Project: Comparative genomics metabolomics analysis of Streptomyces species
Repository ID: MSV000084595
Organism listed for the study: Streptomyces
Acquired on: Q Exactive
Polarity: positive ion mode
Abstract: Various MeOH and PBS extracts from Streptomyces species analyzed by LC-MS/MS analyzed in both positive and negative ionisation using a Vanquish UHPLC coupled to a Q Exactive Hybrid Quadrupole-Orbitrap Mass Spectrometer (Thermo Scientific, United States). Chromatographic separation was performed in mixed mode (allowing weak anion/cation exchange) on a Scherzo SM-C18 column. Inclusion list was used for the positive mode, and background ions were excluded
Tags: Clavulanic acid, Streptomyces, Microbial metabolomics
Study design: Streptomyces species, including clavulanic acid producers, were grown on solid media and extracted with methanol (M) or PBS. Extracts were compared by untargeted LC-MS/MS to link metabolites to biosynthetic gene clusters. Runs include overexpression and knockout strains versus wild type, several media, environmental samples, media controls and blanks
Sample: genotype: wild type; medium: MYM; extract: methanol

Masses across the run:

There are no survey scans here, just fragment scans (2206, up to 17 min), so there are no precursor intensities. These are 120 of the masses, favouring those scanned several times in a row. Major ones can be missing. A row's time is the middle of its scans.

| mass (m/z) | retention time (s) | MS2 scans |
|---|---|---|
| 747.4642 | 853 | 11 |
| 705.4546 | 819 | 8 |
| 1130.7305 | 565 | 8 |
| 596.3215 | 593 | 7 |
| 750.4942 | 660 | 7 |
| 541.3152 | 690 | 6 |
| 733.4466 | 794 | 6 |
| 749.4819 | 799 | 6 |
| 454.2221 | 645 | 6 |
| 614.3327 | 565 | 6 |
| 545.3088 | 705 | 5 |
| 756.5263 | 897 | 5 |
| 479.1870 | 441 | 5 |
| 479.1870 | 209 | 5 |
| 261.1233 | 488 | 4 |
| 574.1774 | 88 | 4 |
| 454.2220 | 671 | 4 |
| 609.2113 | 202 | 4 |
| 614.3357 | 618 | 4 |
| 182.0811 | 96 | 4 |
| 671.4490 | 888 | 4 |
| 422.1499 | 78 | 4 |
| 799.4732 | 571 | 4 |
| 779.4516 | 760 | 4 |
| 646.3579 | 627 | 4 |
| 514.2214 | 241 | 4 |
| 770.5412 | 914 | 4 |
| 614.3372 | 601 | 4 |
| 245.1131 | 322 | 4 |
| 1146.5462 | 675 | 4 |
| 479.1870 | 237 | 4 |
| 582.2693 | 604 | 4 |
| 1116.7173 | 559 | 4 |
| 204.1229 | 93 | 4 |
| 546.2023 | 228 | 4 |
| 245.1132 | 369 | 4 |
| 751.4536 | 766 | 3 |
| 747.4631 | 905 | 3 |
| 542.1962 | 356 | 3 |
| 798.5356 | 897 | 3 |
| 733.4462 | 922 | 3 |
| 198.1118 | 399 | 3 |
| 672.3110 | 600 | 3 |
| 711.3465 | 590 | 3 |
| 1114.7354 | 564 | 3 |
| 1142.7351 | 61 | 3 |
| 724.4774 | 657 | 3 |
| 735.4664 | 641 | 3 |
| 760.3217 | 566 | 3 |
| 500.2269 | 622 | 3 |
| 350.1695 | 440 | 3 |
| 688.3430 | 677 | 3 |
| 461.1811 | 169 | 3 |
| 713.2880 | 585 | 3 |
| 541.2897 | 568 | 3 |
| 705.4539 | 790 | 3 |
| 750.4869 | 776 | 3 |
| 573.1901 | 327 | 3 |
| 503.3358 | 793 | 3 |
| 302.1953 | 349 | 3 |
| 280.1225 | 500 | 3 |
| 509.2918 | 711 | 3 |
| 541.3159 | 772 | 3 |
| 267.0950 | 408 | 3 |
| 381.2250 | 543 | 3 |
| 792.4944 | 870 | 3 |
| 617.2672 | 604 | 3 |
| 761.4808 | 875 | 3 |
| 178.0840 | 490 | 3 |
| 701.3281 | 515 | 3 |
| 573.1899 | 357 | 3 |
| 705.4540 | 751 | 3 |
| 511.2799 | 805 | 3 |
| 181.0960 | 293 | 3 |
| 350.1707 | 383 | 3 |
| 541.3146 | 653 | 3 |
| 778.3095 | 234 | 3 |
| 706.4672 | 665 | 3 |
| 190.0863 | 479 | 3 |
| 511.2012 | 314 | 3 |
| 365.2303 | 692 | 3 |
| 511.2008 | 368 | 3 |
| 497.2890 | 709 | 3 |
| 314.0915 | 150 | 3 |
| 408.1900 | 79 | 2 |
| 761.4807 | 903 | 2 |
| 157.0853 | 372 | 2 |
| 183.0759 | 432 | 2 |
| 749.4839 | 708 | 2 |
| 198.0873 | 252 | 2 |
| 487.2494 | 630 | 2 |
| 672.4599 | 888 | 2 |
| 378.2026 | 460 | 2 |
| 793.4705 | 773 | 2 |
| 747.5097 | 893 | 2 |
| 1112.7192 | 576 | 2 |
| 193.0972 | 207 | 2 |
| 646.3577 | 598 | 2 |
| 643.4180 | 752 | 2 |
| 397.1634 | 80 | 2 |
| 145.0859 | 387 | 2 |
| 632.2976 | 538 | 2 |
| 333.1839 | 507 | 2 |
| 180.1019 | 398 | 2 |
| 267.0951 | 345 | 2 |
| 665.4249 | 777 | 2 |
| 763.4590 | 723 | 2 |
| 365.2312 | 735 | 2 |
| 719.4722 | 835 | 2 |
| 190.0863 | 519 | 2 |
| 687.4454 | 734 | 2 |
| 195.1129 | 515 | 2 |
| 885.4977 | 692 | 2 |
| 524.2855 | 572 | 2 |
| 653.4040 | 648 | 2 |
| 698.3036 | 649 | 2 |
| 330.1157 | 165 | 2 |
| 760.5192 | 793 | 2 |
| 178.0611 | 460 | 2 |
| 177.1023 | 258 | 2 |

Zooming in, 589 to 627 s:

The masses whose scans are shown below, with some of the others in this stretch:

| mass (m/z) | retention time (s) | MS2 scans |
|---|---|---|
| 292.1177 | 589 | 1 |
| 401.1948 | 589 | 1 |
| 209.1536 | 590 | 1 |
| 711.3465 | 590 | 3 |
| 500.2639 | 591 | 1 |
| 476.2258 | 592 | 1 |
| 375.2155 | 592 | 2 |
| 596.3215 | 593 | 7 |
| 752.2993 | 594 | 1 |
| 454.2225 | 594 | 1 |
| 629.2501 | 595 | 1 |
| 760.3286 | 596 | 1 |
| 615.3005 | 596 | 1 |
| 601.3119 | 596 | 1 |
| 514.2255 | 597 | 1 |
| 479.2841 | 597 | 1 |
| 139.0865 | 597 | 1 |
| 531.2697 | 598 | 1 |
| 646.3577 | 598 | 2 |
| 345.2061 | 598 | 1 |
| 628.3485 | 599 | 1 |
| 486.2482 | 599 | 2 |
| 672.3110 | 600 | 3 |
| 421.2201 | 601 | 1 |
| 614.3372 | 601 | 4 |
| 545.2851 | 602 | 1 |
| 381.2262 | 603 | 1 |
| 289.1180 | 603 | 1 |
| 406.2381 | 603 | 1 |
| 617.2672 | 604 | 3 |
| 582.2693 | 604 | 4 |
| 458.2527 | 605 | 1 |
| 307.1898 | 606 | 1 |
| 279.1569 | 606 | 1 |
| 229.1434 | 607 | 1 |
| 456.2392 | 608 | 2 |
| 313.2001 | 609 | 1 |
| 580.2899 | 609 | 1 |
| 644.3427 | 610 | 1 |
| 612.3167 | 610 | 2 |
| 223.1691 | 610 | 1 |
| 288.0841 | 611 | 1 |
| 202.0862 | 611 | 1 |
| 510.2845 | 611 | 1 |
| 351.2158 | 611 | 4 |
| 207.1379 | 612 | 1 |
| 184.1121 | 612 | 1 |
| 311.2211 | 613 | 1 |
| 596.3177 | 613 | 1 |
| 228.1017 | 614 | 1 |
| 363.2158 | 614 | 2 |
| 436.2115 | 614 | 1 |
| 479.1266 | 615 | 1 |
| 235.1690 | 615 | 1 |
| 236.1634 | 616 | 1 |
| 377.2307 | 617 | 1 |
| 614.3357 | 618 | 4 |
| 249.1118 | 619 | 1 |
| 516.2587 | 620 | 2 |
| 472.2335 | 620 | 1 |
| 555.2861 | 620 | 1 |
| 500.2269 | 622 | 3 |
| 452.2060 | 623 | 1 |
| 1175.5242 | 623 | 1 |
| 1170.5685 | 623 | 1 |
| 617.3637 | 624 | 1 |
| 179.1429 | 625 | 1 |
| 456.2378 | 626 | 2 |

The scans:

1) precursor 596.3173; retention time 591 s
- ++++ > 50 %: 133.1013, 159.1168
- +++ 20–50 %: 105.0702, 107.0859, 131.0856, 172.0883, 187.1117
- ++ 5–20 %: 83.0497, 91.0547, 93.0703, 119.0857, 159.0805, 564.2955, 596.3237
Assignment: Fragments with one fitting formula: 159.1168 C12H15+, 133.1013 C10H13+, 131.0856 C10H11+, 119.0857 C9H11+, 107.0859 C8H11+, 105.0702 C8H9+, 93.0703 C7H9+, 91.0547 C7H7+, 83.0497 C5H7O+. Commonly read as 91.0547 (benzyl or tropylium), though other structures fit. Tentative formulas, best first: C29H46N3O10+ 0.20; C32H47NNaO8+ 0.08.

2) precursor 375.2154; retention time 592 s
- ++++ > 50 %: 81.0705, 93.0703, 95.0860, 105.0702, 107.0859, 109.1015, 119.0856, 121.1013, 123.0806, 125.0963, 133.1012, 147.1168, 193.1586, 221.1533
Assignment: Composition C22H31O5+; not identified further.
Fragment ions:
m/z 221.1533 C14H21O2+ (loss of C8H10O3)
m/z 193.1586 C13H21O+ (loss of C9H10O4)
m/z 147.1168 C11H15+
m/z 133.1012 C10H13+
m/z 125.0963 C8H13O+
m/z 123.0806 C8H11O+
m/z 121.1013 C9H13+
m/z 119.0856 C9H11+
m/z 109.1015 C8H13+
m/z 107.0859 C8H11+
m/z 105.0702 C8H9+
m/z 95.0860 C7H11+
m/z 93.0703 C7H9+
m/z 81.0705 C6H9+

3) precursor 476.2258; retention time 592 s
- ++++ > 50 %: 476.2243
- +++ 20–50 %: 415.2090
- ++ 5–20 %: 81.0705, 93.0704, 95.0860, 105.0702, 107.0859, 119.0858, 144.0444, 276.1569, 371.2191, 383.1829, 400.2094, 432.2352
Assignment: Fragments with one fitting formula: 119.0858 C9H11+, 107.0859 C8H11+, 105.0702 C8H9+, 95.0860 C7H11+, 93.0704 C7H9+, 81.0705 C6H9+. Tentative formulas, best first: C23H35NNaO8+ 0.19.

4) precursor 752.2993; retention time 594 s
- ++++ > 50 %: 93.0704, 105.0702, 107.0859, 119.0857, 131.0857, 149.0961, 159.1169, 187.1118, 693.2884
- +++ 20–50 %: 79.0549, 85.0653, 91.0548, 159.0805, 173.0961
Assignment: Fragments with one fitting formula: 159.1169 C12H15+, 149.0961 C10H13O+, 131.0857 C10H11+, 119.0857 C9H11+, 107.0859 C8H11+, 105.0702 C8H9+, 93.0704 C7H9+, 91.0548 C7H7+, 85.0653 C5H9O+, 79.0549 C6H7+. Commonly read as 91.0548 (benzyl or tropylium), though other structures fit.

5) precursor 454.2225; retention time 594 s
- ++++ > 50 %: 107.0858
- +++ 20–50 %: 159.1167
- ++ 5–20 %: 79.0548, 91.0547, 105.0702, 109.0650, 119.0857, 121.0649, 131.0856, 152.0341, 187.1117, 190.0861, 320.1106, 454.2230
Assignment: Best ion formula, uncertain: C26H32NO6+.
Fragment ions:
m/z 454.2230 C26H32NO6+ (precursor)
m/z 190.0861 C11H12NO2+
m/z 187.1117 C13H15O+
m/z 159.1167 C12H15+
m/z 152.0341 C7H6NO3+
m/z 131.0856 C10H11+
m/z 121.0649 C8H9O+
m/z 119.0857 C9H11+
m/z 109.0650 C7H9O+
m/z 107.0858 C8H11+
m/z 105.0702 C8H9+
m/z 91.0547 C7H7+
m/z 79.0548 C6H7+

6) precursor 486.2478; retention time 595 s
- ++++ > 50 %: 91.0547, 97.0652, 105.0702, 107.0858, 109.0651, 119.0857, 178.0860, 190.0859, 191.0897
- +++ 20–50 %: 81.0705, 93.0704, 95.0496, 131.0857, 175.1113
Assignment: Best ion formula, uncertain: C27H36NO7+.
Fragment ions:
m/z 190.0859 C11H12NO2+
m/z 178.0860 C10H12NO2+
m/z 175.1113 C12H15O+
m/z 131.0857 C10H11+
m/z 119.0857 C9H11+
m/z 109.0651 C7H9O+
m/z 107.0858 C8H11+
m/z 105.0702 C8H9+
m/z 97.0652 C6H9O+
m/z 95.0496 C6H7O+
m/z 93.0704 C7H9+
m/z 91.0547 C7H7+
m/z 81.0705 C6H9+

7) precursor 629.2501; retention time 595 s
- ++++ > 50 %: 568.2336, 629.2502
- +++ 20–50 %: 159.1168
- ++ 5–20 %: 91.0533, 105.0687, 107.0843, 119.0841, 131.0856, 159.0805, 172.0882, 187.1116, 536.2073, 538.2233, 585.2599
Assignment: Likely formula C30H42N2O9S ([M+Na]+, ion C30H42N2NaO9S+).
Fragment ions:
m/z 629.2502 C30H42N2NaO9S+ (precursor)
m/z 585.2599 C29H42N2NaO7S+ (loss of CO2)
m/z 568.2336 C29H39NNaO7S+ (loss of CH3NO2)
m/z 538.2233 C28H37NNaO6S+ (loss of C2H5NO3)
m/z 536.2073 C28H35NNaO6S+ (loss of C2H7NO3)
m/z 187.1116 C13H15O+
m/z 172.0882 C12H12O+•
m/z 159.1168 C12H15+
m/z 159.0805 C11H11O+
m/z 131.0856 C10H11+
m/z 91.0533 C7H7+

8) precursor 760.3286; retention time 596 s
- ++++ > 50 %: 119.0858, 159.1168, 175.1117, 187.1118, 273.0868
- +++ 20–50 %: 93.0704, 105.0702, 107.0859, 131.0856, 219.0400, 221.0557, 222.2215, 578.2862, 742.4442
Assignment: Fragments with one fitting formula: 159.1168 C12H15+, 131.0856 C10H11+, 119.0858 C9H11+, 107.0859 C8H11+, 105.0702 C8H9+, 93.0704 C7H9+.

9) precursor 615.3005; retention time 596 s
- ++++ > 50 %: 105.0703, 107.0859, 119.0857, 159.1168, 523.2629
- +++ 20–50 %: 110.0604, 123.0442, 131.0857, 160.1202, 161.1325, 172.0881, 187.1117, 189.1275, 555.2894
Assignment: Fragments with one fitting formula: 161.1325 C12H17+, 159.1168 C12H15+, 131.0857 C10H11+, 123.0442 C7H7O2+, 119.0857 C9H11+, 110.0604 C6H8NO+, 107.0859 C8H11+, 105.0703 C8H9+.

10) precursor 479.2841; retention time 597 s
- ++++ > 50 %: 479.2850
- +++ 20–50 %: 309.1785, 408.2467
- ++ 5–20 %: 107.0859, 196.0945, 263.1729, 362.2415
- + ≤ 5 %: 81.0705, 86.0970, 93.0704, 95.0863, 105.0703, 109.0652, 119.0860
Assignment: Fragments with one fitting formula: 119.0860 C9H11+, 109.0652 C7H9O+, 107.0859 C8H11+, 105.0703 C8H9+, 93.0704 C7H9+, 86.0970 C5H12N+, 81.0705 C6H9+. Commonly read as 86.0970 (leucine or isoleucine immonium), though other structures fit.

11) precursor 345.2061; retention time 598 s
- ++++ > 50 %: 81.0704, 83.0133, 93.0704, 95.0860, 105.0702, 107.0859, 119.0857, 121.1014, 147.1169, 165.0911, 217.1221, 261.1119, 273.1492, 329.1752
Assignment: Likely formula C21H28O4 ([M+H]+, ion C21H29O4+).
Fragment ions:
m/z 329.1752 C20H25O4+ (loss of CH4)
m/z 273.1492 C17H21O3+ (loss of C4H8O)
m/z 261.1119 C15H17O4+ (loss of C6H12)
m/z 217.1221 C14H17O2+ (loss of C7H12O2)
m/z 165.0911 C10H13O2+ (loss of C11H16O2)
m/z 147.1169 C11H15+ (loss of C10H14O4)
m/z 121.1014 C9H13+
m/z 119.0857 C9H11+
m/z 107.0859 C8H11+
m/z 105.0702 C8H9+
m/z 95.0860 C7H11+
m/z 93.0704 C7H9+
m/z 83.0133 C4H3O2+
m/z 81.0704 C6H9+

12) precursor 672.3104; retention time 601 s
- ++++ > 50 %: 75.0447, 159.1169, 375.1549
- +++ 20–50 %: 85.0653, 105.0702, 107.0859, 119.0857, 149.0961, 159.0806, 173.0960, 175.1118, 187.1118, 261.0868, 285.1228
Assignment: Fragments with one fitting formula: 159.1169 C12H15+, 149.0961 C10H13O+, 119.0857 C9H11+, 107.0859 C8H11+, 105.0702 C8H9+, 85.0653 C5H9O+.

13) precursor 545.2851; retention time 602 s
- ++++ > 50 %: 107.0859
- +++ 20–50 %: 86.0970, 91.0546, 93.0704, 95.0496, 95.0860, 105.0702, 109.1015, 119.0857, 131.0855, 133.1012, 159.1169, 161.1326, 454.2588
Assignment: Best ion formula, uncertain: C29H41N2O8+. This ion alone may not settle the call.
Fragment ions:
m/z 454.2588 C27H36NO5+ (loss of C2H5NO3)
m/z 161.1326 C12H17+
m/z 159.1169 C12H15+
m/z 133.1012 C10H13+
m/z 131.0855 C10H11+
m/z 119.0857 C9H11+
m/z 109.1015 C8H13+
m/z 107.0859 C8H11+
m/z 105.0702 C8H9+
m/z 95.0860 C7H11+
m/z 95.0496 C6H7O+
m/z 93.0704 C7H9+
m/z 91.0546 C7H7+
m/z 86.0970 C5H12N+

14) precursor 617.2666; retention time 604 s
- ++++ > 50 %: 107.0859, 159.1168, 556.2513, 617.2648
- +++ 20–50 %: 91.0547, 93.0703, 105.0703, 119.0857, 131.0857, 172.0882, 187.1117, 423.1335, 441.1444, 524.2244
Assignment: Fragments with one fitting formula: 159.1168 C12H15+, 131.0857 C10H11+, 119.0857 C9H11+, 107.0859 C8H11+, 105.0703 C8H9+, 93.0703 C7H9+, 91.0547 C7H7+. Commonly read as 91.0547 (benzyl or tropylium), though other structures fit. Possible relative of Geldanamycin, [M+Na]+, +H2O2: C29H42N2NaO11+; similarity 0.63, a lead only.

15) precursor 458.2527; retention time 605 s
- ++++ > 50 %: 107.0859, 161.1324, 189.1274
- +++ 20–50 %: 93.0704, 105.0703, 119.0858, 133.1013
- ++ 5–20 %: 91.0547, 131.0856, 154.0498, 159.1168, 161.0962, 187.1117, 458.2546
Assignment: Best ion formula, uncertain: C26H36NO6+.
Fragment ions:
m/z 458.2546 C26H36NO6+ (precursor)
m/z 189.1274 C13H17O+
m/z 187.1117 C13H15O+
m/z 161.1324 C12H17+
m/z 161.0962 C11H13O+
m/z 159.1168 C12H15+
m/z 154.0498 C7H8NO3+
m/z 133.1013 C10H13+
m/z 131.0856 C10H11+
m/z 119.0858 C9H11+
m/z 107.0859 C8H11+
m/z 105.0703 C8H9+
m/z 93.0704 C7H9+
m/z 91.0547 C7H7+

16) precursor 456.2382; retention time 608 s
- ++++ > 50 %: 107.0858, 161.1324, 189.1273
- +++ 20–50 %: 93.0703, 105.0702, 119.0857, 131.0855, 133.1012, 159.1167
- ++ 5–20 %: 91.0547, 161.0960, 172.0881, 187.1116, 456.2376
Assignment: Composition C26H34NO6+; not identified further.
Fragment ions:
m/z 456.2376 C26H34NO6+ (precursor)
m/z 189.1273 C13H17O+
m/z 187.1116 C13H15O+
m/z 172.0881 C12H12O+•
m/z 161.1324 C12H17+
m/z 161.0960 C11H13O+
m/z 159.1167 C12H15+
m/z 133.1012 C10H13+
m/z 131.0855 C10H11+
m/z 119.0857 C9H11+
m/z 107.0858 C8H11+
m/z 105.0702 C8H9+
m/z 93.0703 C7H9+
m/z 91.0547 C7H7+

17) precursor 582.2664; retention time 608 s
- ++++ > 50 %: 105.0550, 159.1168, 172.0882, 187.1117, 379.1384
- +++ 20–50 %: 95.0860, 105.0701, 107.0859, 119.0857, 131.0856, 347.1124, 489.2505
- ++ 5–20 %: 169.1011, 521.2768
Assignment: Fragments with one fitting formula: 169.1011 C13H13+, 159.1168 C12H15+, 131.0856 C10H11+, 119.0857 C9H11+, 107.0859 C8H11+, 105.0701 C8H9+, 105.0550 C4H9O3+, 95.0860 C7H11+. Tentative formulas, best first: C25H45NO12P+ 0.16.

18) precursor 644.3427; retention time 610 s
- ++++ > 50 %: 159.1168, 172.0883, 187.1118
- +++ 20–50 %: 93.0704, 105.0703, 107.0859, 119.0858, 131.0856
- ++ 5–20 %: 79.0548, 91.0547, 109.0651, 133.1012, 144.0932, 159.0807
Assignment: Tentative formulas, best first: C35H50NO10+ 0.70. Under C35H50NO10+: fragment formulas: 187.1118 C13H15O+, 159.1168 C12H15+, 159.0807 C11H11O+, 133.1012 C10H13+, 131.0856 C10H11+, 119.0858 C9H11+, 109.0651 C7H9O+, 107.0859 C8H11+, 105.0703 C8H9+, 93.0704 C7H9+, 91.0547 C7H7+, 79.0548 C6H7+.

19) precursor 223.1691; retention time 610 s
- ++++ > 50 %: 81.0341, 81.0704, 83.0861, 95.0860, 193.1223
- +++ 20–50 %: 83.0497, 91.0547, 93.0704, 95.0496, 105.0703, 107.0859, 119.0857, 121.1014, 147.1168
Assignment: Likely formula C14H22O2 ([M+H]+, ion C14H23O2+).
Fragment ions:
m/z 193.1223 C12H17O2+ (loss of C2H6)
m/z 147.1168 C11H15+ (loss of C3H8O2)
m/z 121.1014 C9H13+ (loss of C5H10O2)
m/z 119.0857 C9H11+ (loss of C5H12O2)
m/z 107.0859 C8H11+ (loss of C6H12O2)
m/z 105.0703 C8H9+ (loss of C6H14O2)
m/z 95.0860 C7H11+ (loss of C7H12O2)
m/z 95.0496 C6H7O+ (loss of C8H16O)
m/z 93.0704 C7H9+ (loss of C7H14O2)
m/z 91.0547 C7H7+ (loss of C7H16O2)
m/z 83.0861 C6H11+ (loss of C8H12O2)
m/z 83.0497 C5H7O+ (loss of C9H16O)
m/z 81.0704 C6H9+ (loss of C8H14O2)
m/z 81.0341 C5H5O+ (loss of C9H18O)

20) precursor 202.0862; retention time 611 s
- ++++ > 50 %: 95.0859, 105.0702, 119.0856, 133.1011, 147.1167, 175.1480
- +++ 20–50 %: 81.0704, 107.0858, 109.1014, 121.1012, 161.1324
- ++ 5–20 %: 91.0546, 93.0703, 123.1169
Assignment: Best ion formula, uncertain: C12H12NO2+.

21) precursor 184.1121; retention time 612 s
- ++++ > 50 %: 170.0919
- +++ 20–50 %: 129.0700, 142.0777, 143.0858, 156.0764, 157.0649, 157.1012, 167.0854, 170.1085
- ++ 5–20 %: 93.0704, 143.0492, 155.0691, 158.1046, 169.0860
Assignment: Likely formula C13H13N ([M+H]+, ion C13H14N+). Some main peaks are unassigned, so the spectrum may be mixed.

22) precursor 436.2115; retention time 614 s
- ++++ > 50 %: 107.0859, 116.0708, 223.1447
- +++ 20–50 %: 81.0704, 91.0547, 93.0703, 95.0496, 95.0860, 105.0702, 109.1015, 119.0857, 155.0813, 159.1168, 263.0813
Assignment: Best ion formula, uncertain: C26H30NO5+. This ion alone may not settle the call.
Fragment ions:
m/z 159.1168 C12H15+
m/z 119.0857 C9H11+
m/z 116.0708 C5H10NO2+
m/z 109.1015 C8H13+
m/z 107.0859 C8H11+
m/z 105.0702 C8H9+
m/z 95.0860 C7H11+
m/z 95.0496 C6H7O+
m/z 93.0703 C7H9+
m/z 91.0547 C7H7+
m/z 81.0704 C6H9+

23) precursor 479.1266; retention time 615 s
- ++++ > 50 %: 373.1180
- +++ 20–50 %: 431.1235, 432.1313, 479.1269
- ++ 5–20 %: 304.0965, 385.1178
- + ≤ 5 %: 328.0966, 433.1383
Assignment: Losses from the precursor: CH4S to 431.1235. Tentative formulas, best first: C25H23N2O6S+ 0.57; C17H27N4O8S2+ 0.12. Top candidate: [M+H]+ of C25H22N2O6S. Under C25H23N2O6S+: fragments: 431.1235 C24H19N2O6+, 385.1178 C23H17N2O4+, 373.1180 C22H17N2O4+, 304.0965 C19H14NO3+.

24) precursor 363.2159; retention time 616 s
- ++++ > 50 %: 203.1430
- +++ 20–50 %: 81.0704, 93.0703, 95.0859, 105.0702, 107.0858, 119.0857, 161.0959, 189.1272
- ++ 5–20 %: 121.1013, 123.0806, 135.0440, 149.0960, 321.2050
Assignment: Likely formula C21H30O5 ([M+H]+, ion C21H31O5+).
Fragment ions:
m/z 203.1430 C14H19O+ (loss of C7H12O4)
m/z 189.1272 C13H17O+ (loss of C8H14O4)
m/z 161.0959 C11H13O+
m/z 149.0960 C10H13O+
m/z 135.0440 C8H7O2+
m/z 123.0806 C8H11O+
m/z 121.1013 C9H13+
m/z 119.0857 C9H11+
m/z 107.0858 C8H11+
m/z 105.0702 C8H9+
m/z 95.0859 C7H11+
m/z 93.0703 C7H9+
m/z 81.0704 C6H9+

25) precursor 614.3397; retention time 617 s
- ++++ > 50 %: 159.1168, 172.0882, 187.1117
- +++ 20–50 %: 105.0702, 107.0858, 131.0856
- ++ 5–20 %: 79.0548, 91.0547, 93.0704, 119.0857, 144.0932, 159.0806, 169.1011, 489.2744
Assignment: Best ion formula, uncertain: C28H48N5O10+. This ion alone may not settle the call.
Fragment ions:
m/z 187.1117 C13H15O+
m/z 172.0882 C12H12O+•
m/z 169.1011 C13H13+
m/z 159.1168 C12H15+
m/z 159.0806 C11H11O+
m/z 144.0932 C11H12+•
m/z 131.0856 C10H11+
m/z 119.0857 C9H11+
m/z 107.0858 C8H11+
m/z 105.0702 C8H9+
m/z 93.0704 C7H9+
m/z 91.0547 C7H7+
m/z 79.0548 C6H7+

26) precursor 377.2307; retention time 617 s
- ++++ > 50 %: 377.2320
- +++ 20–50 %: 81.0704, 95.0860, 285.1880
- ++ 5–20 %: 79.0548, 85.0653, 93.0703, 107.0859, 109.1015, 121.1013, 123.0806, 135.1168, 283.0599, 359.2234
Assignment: Composition C22H33O5+; not identified further.
Fragment ions:
m/z 377.2320 C22H33O5+ (precursor)
m/z 135.1168 C10H15+
m/z 123.0806 C8H11O+
m/z 121.1013 C9H13+
m/z 109.1015 C8H13+
m/z 107.0859 C8H11+
m/z 95.0860 C7H11+
m/z 93.0703 C7H9+
m/z 85.0653 C5H9O+
m/z 81.0704 C6H9+
m/z 79.0548 C6H7+

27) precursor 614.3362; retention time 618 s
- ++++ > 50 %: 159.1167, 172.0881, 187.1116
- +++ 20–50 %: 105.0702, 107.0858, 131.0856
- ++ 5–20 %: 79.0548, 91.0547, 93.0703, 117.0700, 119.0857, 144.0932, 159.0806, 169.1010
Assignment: Fragments with one fitting formula: 169.1010 C13H13+, 159.1167 C12H15+, 131.0856 C10H11+, 119.0857 C9H11+, 117.0700 C9H9+, 107.0858 C8H11+, 105.0702 C8H9+, 93.0703 C7H9+, 91.0547 C7H7+, 79.0548 C6H7+. Tentative formulas, best first: C27H52NO14+ 0.23.

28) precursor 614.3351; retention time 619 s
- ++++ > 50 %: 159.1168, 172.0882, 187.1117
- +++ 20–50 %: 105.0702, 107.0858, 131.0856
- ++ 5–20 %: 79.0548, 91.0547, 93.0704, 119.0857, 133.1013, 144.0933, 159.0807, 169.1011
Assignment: Best ion formula, uncertain: C34H48NO9+.
Fragment ions:
m/z 187.1117 C13H15O+
m/z 172.0882 C12H12O+•
m/z 169.1011 C13H13+
m/z 159.1168 C12H15+
m/z 159.0807 C11H11O+
m/z 144.0933 C11H12+•
m/z 133.1013 C10H13+
m/z 131.0856 C10H11+
m/z 119.0857 C9H11+
m/z 107.0858 C8H11+
m/z 105.0702 C8H9+
m/z 93.0704 C7H9+
m/z 91.0547 C7H7+
m/z 79.0548 C6H7+

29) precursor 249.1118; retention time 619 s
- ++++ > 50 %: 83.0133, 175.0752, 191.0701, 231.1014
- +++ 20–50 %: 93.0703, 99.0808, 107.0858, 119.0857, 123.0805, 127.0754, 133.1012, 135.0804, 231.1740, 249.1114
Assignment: Composition C14H17O4+; not identified further.
Fragment ions:
m/z 249.1114 C14H17O4+ (precursor)
m/z 231.1014 C14H15O3+ (loss of H2O)
m/z 191.0701 C11H11O3+ (loss of C3H6O)
m/z 175.0752 C11H11O2+ (loss of C3H6O2)
m/z 135.0804 C9H11O+ (loss of C5H6O3)
m/z 133.1012 C10H13+ (loss of C4H4O4)
m/z 127.0754 C7H11O2+ (loss of C7H6O2)
m/z 123.0805 C8H11O+ (loss of C6H6O3)
m/z 119.0857 C9H11+ (loss of C5H6O4)
m/z 107.0858 C8H11+ (loss of C6H6O4)
m/z 99.0808 C6H11O+ (loss of C8H6O3)
m/z 93.0703 C7H9+ (loss of C7H8O4)
m/z 83.0133 C4H3O2+ (loss of C10H14O2)

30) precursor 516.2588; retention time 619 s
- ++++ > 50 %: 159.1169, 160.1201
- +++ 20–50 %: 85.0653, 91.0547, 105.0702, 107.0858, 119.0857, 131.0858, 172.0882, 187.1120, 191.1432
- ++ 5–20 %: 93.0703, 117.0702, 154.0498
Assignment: Composition C28H38NO8+; not identified further.
Fragment ions:
m/z 191.1432 C13H19O+
m/z 187.1120 C13H15O+
m/z 172.0882 C12H12O+•
m/z 159.1169 C12H15+
m/z 154.0498 C7H8NO3+
m/z 131.0858 C10H11+
m/z 119.0857 C9H11+
m/z 117.0702 C9H9+
m/z 107.0858 C8H11+
m/z 105.0702 C8H9+
m/z 93.0703 C7H9+
m/z 91.0547 C7H7+
m/z 85.0653 C5H9O+

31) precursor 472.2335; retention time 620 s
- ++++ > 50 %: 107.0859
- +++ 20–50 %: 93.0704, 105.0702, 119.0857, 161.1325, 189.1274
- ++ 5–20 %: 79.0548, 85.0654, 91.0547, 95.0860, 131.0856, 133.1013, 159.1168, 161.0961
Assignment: Composition C26H34NO7+; not identified further.
Fragment ions:
m/z 189.1274 C13H17O+
m/z 161.1325 C12H17+
m/z 161.0961 C11H13O+
m/z 159.1168 C12H15+
m/z 133.1013 C10H13+
m/z 131.0856 C10H11+
m/z 119.0857 C9H11+
m/z 107.0859 C8H11+
m/z 105.0702 C8H9+
m/z 95.0860 C7H11+
m/z 93.0704 C7H9+
m/z 91.0547 C7H7+
m/z 85.0654 C5H9O+
m/z 79.0548 C6H7+

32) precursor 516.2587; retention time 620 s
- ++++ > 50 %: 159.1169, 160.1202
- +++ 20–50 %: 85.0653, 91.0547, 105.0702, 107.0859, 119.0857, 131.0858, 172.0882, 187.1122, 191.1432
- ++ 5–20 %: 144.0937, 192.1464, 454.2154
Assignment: Composition C28H38NO8+; not identified further.
Fragment ions:
m/z 191.1432 C13H19O+
m/z 187.1122 C13H15O+
m/z 172.0882 C12H12O+•
m/z 159.1169 C12H15+
m/z 144.0937 C11H12+•
m/z 131.0858 C10H11+
m/z 119.0857 C9H11+
m/z 107.0859 C8H11+
m/z 105.0702 C8H9+
m/z 91.0547 C7H7+
m/z 85.0653 C5H9O+

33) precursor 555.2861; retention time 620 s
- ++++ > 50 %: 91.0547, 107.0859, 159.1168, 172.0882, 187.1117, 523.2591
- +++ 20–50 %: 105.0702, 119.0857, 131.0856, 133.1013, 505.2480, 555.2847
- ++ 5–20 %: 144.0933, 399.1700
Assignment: Fragments with one fitting formula: 159.1168 C12H15+, 133.1013 C10H13+, 131.0856 C10H11+, 119.0857 C9H11+, 107.0859 C8H11+, 105.0702 C8H9+, 91.0547 C7H7+. Commonly read as 91.0547 (benzyl or tropylium), though other structures fit. Tentative formulas, best first: C34H39N2O5+ 0.11.

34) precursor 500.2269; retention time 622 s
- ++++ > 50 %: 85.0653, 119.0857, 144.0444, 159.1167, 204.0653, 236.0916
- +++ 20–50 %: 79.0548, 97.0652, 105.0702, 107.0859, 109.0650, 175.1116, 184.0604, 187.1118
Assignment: Fragments with one fitting formula: 159.1167 C12H15+, 119.0857 C9H11+, 109.0650 C7H9O+, 107.0859 C8H11+, 105.0702 C8H9+, 97.0652 C6H9O+, 85.0653 C5H9O+, 79.0548 C6H7+. Tentative formulas, best first: C27H34NO8+ 0.42.

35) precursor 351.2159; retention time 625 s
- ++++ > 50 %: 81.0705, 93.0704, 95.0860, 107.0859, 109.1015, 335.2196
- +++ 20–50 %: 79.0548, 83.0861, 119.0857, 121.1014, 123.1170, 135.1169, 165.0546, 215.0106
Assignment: Best ion formula, uncertain: C18H32NaO5+.
Fragment ions:
m/z 165.0546 C9H9O3+
m/z 135.1169 C10H15+
m/z 123.1170 C9H15+
m/z 121.1014 C9H13+
m/z 119.0857 C9H11+
m/z 109.1015 C8H13+
m/z 107.0859 C8H11+
m/z 95.0860 C7H11+
m/z 93.0704 C7H9+
m/z 83.0861 C6H11+
m/z 81.0705 C6H9+
m/z 79.0548 C6H7+

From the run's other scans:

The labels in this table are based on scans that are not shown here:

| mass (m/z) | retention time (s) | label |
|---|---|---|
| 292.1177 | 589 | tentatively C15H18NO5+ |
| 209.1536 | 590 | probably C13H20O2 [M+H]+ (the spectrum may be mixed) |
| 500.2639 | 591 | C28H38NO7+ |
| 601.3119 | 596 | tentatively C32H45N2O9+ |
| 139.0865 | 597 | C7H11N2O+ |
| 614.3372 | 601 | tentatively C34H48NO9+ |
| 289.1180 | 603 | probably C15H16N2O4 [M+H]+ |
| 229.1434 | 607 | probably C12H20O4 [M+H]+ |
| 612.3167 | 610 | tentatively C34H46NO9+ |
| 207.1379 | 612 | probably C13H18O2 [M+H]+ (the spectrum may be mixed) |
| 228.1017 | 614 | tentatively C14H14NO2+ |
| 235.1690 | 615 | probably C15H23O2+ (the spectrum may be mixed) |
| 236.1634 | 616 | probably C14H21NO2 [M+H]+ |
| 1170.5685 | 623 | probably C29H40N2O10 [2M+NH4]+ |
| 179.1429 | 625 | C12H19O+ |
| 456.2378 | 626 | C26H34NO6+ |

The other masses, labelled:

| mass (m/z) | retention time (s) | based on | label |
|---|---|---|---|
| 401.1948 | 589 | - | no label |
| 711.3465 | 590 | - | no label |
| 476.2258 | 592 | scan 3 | no label |
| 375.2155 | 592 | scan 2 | C22H31O5+ |
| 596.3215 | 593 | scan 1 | no label |
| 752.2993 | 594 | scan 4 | no label |
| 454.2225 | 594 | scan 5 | tentatively C26H32NO6+ |
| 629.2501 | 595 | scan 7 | probably C30H42N2O9S [M+Na]+ |
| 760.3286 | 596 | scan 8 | no label |
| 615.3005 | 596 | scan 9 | no label |
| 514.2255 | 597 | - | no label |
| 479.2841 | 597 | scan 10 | no label |
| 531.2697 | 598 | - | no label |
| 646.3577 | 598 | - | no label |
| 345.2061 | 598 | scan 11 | probably C21H28O4 [M+H]+ |
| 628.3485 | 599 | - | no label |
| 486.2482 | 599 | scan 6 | tentatively C27H36NO7+ |
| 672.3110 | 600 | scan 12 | no label |
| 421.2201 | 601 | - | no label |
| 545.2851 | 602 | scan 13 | tentatively C29H41N2O8+ |
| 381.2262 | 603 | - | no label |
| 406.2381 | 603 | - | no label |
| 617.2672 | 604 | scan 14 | no label |
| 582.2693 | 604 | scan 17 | no label |
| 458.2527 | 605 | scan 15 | tentatively C26H36NO6+ |
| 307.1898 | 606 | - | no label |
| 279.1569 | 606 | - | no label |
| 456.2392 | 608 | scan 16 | C26H34NO6+ |
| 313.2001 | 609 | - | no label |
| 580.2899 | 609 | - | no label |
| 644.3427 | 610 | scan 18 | no label |
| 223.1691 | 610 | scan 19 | probably C14H22O2 [M+H]+ |
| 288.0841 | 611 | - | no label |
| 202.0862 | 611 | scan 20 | tentatively C12H12NO2+ |
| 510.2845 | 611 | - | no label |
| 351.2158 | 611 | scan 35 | tentatively C18H32NaO5+ |
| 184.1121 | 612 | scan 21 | probably C13H13N [M+H]+ (the spectrum may be mixed) |
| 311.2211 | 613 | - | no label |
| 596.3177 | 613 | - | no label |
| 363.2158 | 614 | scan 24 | probably C21H30O5 [M+H]+ |
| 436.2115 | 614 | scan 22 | tentatively C26H30NO5+ |
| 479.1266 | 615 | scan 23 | no label |
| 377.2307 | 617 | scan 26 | C22H33O5+ |
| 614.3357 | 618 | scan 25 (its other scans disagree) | tentatively C28H48N5O10+ |
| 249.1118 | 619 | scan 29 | C14H17O4+ |
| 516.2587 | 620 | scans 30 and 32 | C28H38NO8+ |
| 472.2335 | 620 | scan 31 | C26H34NO7+ |
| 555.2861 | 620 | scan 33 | no label |
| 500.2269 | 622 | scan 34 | no label |
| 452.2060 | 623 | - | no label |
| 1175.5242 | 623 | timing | probably [2M+Na]+ of the molecule that gives 1170.5685 (C29H40N2O10) |
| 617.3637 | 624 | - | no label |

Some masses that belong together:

- At 623 s, 2 masses probably come from one molecule, C29H40N2O10: 1170.5685 [2M+NH4]+ and 1175.5242 [2M+Na]+.